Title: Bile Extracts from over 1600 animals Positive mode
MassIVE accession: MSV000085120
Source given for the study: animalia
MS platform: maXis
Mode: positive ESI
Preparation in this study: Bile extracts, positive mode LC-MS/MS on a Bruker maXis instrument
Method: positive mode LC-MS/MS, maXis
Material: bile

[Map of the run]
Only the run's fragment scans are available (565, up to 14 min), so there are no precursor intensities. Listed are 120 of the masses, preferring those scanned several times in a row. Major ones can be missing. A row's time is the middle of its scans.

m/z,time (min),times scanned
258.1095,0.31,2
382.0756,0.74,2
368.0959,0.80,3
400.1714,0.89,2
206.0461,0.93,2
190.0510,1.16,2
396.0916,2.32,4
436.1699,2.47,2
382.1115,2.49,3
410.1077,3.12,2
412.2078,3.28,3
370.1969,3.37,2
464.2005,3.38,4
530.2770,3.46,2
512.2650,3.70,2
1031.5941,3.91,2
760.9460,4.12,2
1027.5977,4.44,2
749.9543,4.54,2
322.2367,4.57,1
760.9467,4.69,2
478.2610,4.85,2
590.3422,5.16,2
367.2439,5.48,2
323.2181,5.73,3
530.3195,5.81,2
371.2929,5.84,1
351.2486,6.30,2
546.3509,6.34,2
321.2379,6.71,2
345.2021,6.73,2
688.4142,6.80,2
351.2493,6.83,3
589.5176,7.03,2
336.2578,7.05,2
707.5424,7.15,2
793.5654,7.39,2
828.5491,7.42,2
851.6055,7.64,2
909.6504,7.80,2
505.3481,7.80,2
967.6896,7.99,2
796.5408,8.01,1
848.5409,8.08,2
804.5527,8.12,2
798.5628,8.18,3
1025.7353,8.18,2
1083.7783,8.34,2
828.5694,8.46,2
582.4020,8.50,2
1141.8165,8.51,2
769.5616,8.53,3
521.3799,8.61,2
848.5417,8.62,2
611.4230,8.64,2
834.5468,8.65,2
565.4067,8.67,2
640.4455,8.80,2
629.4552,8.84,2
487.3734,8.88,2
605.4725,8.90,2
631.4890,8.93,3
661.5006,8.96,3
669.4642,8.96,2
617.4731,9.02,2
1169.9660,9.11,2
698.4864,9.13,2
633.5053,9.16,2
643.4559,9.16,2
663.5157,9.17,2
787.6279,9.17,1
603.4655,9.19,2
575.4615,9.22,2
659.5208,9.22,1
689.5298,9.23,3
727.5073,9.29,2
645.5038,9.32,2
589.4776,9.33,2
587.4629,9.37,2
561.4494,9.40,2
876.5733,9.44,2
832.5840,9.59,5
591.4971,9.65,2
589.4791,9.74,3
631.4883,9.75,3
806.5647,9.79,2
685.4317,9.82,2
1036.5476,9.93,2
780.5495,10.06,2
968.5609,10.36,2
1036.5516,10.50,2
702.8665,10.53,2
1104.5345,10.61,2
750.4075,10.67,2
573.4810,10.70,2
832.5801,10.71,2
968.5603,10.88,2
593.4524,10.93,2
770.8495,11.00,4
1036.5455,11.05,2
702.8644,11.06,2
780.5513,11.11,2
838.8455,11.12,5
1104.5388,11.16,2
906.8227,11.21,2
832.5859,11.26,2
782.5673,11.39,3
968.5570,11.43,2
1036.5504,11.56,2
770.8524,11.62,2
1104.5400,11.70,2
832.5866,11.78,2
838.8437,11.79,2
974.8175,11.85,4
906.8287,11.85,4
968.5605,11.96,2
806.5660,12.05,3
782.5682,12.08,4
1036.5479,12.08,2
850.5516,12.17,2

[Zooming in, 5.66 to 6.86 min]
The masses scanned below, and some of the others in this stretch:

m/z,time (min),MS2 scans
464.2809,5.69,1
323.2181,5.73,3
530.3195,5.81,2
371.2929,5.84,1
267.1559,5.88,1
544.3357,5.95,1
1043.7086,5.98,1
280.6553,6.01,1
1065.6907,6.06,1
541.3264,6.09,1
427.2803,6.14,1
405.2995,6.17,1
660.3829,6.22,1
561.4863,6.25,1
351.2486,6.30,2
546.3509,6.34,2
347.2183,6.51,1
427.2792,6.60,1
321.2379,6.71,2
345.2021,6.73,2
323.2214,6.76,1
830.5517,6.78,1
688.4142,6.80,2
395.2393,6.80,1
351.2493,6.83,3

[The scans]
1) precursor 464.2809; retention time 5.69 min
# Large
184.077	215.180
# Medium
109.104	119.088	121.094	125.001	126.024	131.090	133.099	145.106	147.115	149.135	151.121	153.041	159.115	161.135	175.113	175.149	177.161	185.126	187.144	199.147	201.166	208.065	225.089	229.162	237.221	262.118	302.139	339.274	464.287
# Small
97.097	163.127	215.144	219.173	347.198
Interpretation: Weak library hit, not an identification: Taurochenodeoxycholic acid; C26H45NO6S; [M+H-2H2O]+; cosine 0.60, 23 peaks. Formula: undetermined. Fragments with one fitting formula: 149.135 C11H17+.

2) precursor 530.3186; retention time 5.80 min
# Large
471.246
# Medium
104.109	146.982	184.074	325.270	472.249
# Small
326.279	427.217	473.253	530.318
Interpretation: Tentatively the lipid LPC 17:1 (C25H50NO7P, [M+Na]+).
Assigned peaks:
m/z 104.109 C5H14NO+
m/z 146.982 C2H5NaO4P+
m/z 471.246 C22H41NaO7P+ (C3H9N lost)
m/z 530.318 precursor

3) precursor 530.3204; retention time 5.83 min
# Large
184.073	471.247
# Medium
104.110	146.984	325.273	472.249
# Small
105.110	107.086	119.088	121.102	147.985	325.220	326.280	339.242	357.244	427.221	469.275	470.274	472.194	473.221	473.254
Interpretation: Likely formula C25H50NO7P ([M+Na]+, ion C25H50NNaO7P+).
Assigned peaks:
m/z 107.086 C8H11+
m/z 119.088 C9H11+
m/z 121.102 C9H13+
m/z 427.221 C20H37NaO6P+ (C5H13NO lost)
m/z 469.275 C23H43NaO6P+ (C2H7NO lost)
m/z 471.247 C22H41NaO7P+ (C3H9N lost)

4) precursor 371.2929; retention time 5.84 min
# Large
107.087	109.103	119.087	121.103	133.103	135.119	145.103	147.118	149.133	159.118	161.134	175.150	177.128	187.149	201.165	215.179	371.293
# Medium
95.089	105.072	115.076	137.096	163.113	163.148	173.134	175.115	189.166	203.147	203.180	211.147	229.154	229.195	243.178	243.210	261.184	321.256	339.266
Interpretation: [M+H-2H2O]+ of C25H42O4; probably Methyl Deoxycholate, COC(=O)CCC(C)C1CCC2C3CCC4CC(O)CCC4(C)C3CC(O)C12C or a near isomer.
Assigned peaks:
m/z 105.072 C8H9+
m/z 107.087 C8H11+
m/z 109.103 C8H13+
m/z 115.076 C6H11O2+
m/z 119.087 C9H11+
m/z 121.103 C9H13+
m/z 133.103 C10H13+
m/z 135.119 C10H15+
m/z 137.096 C9H13O+
m/z 145.103 C11H13+
m/z 147.118 C11H15+
m/z 149.133 C11H17+
m/z 159.118 C12H15+
m/z 161.134 C12H17+
m/z 163.113 C11H15O+
m/z 163.148 C12H19+
m/z 173.134 C13H17+ (C12H22O2 lost)
m/z 175.150 C13H19+ (C12H20O2 lost)
m/z 177.128 C12H17O+ (C13H22O lost)
m/z 187.149 C14H19+ (C11H20O2 lost)
m/z 189.166 C14H21+ (C11H18O2 lost)
m/z 201.165 C15H21+ (C10H18O2 lost)
m/z 203.180 C15H23+ (C10H16O2 lost)
m/z 211.147 C16H19+ (C9H20O2 lost)
m/z 215.179 C16H23+ (C9H16O2 lost)
m/z 229.195 C17H25+ (C8H14O2 lost)
m/z 243.178 C17H23O+ (C8H16O lost)
m/z 243.210 C18H27+ (C7H12O2 lost)
m/z 261.184 C17H25O2+ (C8H14 lost)
m/z 321.256 C24H33+
m/z 339.266 C24H35O+ (CH4O lost)
m/z 371.293 precursor
Candidates, with the chance of each:
0.47 Methyl Deoxycholate, COC(=O)CCC(C)C1CCC2C3CCC4CC(O)CCC4(C)C3CC(O)C12C as [M+H-2H2O]+
0.06 COC(=O)CCC(C)C1CCC2C3C(O)CC4CC(O)CCC4(C)C3CCC12C as [M+H-2H2O]+
0.05 COC(=O)CCC(C)C1CCC2C3CCC4C=CCCC4(C)C3CC(O)C12C as [M+H-H2O]+
0.05 COC(=O)CCC(C)C1CCC2C3CCC4CC(O)CCC4(C)C3C(O)CC12C as [M+H-2H2O]+
0.03 CC(CCC(=O)O)C1(C)CCC2C3C(O)CC4CC(O)CCC4(C)C3CCC21C as [M+H-2H2O]+
0.34 something else

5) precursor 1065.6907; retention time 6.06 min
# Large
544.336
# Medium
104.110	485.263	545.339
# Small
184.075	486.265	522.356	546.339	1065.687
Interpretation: Composition C52H104N2NaO14P2+; not identified further. Much of the strong signal is not assigned to this ion.

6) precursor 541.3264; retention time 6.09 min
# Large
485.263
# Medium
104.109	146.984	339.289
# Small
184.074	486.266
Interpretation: Ion formula probably C27H51NaO7P+. This ion alone may not settle the call.
Assigned peaks:
m/z 485.263 C23H43NaO7P+ (C4H8 lost)

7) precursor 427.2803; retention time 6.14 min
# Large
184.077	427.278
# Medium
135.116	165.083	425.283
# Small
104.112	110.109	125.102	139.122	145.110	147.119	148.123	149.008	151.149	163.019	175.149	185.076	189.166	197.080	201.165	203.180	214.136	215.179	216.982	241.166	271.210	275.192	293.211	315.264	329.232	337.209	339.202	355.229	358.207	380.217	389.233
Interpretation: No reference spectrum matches. Candidate ion formulas, none certain: C22H39N2O6+ 0.14.

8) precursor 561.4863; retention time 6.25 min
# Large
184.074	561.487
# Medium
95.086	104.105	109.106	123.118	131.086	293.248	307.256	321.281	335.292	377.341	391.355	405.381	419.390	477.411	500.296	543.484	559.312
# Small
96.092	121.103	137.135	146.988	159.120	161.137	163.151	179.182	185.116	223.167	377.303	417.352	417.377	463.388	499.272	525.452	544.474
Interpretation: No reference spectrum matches. Formula: undetermined. Fragments with one fitting formula: 123.118 C9H15+, 121.103 C9H13+.

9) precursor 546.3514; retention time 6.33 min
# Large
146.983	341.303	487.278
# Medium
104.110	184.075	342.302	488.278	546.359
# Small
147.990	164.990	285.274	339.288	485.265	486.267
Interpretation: Probably LPC 18:0, C26H54NO7P, as [M+Na]+.
Assigned peaks:
m/z 146.983 C2H5NaO4P+
m/z 341.303 C21H41O3+
m/z 342.302 C20H40NO3+
m/z 487.278 C23H45NaO7P+ (C3H9N lost)
m/z 488.278 C22H44NNaO7P+ (C4H10 lost)
m/z 546.359 precursor

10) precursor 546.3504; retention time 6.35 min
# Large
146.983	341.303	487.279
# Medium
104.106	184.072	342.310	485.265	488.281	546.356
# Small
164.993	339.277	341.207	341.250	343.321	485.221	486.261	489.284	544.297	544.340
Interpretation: Probably LPC 18:0, C26H54NO7P, as [M+Na]+.
Assigned peaks:
m/z 104.106 C5H14NO+
m/z 146.983 C2H5NaO4P+
m/z 164.993 C2H7NaO5P+
m/z 341.207 C15H34O6P+
m/z 341.303 C21H41O3+
m/z 343.321 C21H43O3+
m/z 487.279 C23H45NaO7P+ (C3H9N lost)
m/z 546.356 precursor

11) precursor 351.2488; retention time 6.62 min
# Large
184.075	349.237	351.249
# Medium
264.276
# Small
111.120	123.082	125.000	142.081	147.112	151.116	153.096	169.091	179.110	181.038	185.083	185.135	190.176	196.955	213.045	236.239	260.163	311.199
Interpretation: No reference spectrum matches. Formula: undetermined. Fragments with one fitting formula: 147.112 C6H15N2O2+, 123.082 C8H11O+.

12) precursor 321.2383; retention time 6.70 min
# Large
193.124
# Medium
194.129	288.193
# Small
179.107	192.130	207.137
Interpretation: Ion formula probably C20H33O3+. This scan alone may not settle the call.
Assigned peaks:
m/z 179.107 C11H15O2+ (C9H18O lost)
m/z 193.124 C12H17O2+ (C8H16O lost)
m/z 207.137 C13H19O2+ (C7H14O lost)

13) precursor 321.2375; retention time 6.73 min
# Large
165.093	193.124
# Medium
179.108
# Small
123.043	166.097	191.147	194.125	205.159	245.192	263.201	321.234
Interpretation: Ion formula probably C20H33O3+.
Assigned peaks:
m/z 123.043 C7H7O2+ (C13H26O lost)
m/z 165.093 C10H13O2+ (C10H20O lost)
m/z 179.108 C11H15O2+ (C9H18O lost)
m/z 193.124 C12H17O2+ (C8H16O lost)
m/z 205.159 C14H21O+ (C6H12O2 lost)
m/z 245.192 C17H25O+ (C3H8O2 lost)
m/z 263.201 C17H27O2+ (C3H6O lost)

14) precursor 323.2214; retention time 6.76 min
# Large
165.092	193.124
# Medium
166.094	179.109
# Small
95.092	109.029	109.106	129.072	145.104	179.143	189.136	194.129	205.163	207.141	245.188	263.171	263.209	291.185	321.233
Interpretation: Ion formula probably C19H31O4+.
Assigned peaks:
m/z 109.029 C6H5O2+
m/z 165.092 C10H13O2+ (C9H18O2 lost)
m/z 179.109 C11H15O2+ (C8H16O2 lost)
m/z 179.143 C12H19O+ (C7H12O3 lost)
m/z 193.124 C12H17O2+ (C7H14O2 lost)
m/z 207.141 C13H19O2+ (C6H12O2 lost)

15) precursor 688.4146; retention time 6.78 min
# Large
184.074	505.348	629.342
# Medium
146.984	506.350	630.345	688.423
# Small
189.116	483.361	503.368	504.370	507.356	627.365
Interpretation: Tentatively the lipid PC 25:1;O2 (C33H64NO10P, [M+Na]+).
Assigned peaks:
m/z 146.984 C4H4O4P+
m/z 627.365 C31H57NaO9P+ (C2H7NO lost)
m/z 629.342 C30H55NaO10P+ (C3H9N lost)
m/z 688.423 precursor

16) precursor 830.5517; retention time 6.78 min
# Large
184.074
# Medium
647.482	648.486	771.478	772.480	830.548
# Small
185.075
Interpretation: Ion formula probably C42H82NNaO11P+.
Assigned peaks:
m/z 771.478 C39H73NaO11P+ (C3H9N lost)
m/z 830.548 precursor

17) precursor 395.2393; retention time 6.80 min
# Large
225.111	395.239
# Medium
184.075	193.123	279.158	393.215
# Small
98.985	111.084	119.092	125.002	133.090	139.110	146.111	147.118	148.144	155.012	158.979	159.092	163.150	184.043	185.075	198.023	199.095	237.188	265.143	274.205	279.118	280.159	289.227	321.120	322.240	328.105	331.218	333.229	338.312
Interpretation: Ion formula probably C20H36NaO6+.
Assigned peaks:
m/z 139.110 C7H16NaO+
m/z 147.118 C11H15+
m/z 163.150 C12H19+
m/z 193.123 C12H17O2+
m/z 199.095 C8H16NaO4+ (C12H20O2 lost)
m/z 237.188 C15H25O2+ (C5H11NaO4 lost)
m/z 265.143 C13H22NaO4+ (C7H14O2 lost)
m/z 279.158 C14H24NaO4+ (C6H12O2 lost)
m/z 333.229 C17H33O6+ (C3H3Na lost)
m/z 395.239 precursor
Candidates for C20H36O6 [M+Na]+, with the chance of each:
0.21 CCCCC(=O)OCC(C)(C)COC(=O)C(C)(C)COC(=O)CCCC
0.79 something else

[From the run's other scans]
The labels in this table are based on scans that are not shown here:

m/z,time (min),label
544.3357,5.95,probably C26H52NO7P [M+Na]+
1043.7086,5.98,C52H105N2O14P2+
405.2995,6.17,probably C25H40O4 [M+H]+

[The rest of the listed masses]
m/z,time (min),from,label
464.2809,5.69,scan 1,unlabelled
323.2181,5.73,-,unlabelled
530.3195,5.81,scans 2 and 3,"tentatively LPC 17:1, C25H50NO7P [M+Na]+, often an added standard"
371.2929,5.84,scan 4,"likely Methyl Deoxycholate or an isomer, C25H42O4 [M+H-2H2O]+"
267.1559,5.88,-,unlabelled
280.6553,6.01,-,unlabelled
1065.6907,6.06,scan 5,probably C52H104N2NaO14P2+ (the spectrum may be mixed)
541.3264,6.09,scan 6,tentatively C27H51NaO7P+
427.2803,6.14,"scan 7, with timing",probably [M+Na]+ of the molecule that gives 405.2995 (C25H40O4)
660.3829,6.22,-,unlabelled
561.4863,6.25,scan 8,unlabelled
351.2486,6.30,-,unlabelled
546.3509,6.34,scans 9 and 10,"likely LPC 18:0, C26H54NO7P [M+Na]+"
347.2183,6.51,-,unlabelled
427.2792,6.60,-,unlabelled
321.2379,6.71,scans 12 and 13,tentatively C20H33O3+
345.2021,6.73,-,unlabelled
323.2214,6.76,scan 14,tentatively C19H31O4+
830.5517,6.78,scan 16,tentatively C42H82NNaO11P+
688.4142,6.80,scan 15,"tentatively PC 25:1;O2, C33H64NO10P [M+Na]+"
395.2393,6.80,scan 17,tentatively C20H36NaO6+
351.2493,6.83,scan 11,unlabelled

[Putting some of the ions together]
- At 6.17 min, 2 masses probably come from one molecule, C25H40O4: 405.2995 [M+H]+ and 427.2803 [M+Na]+.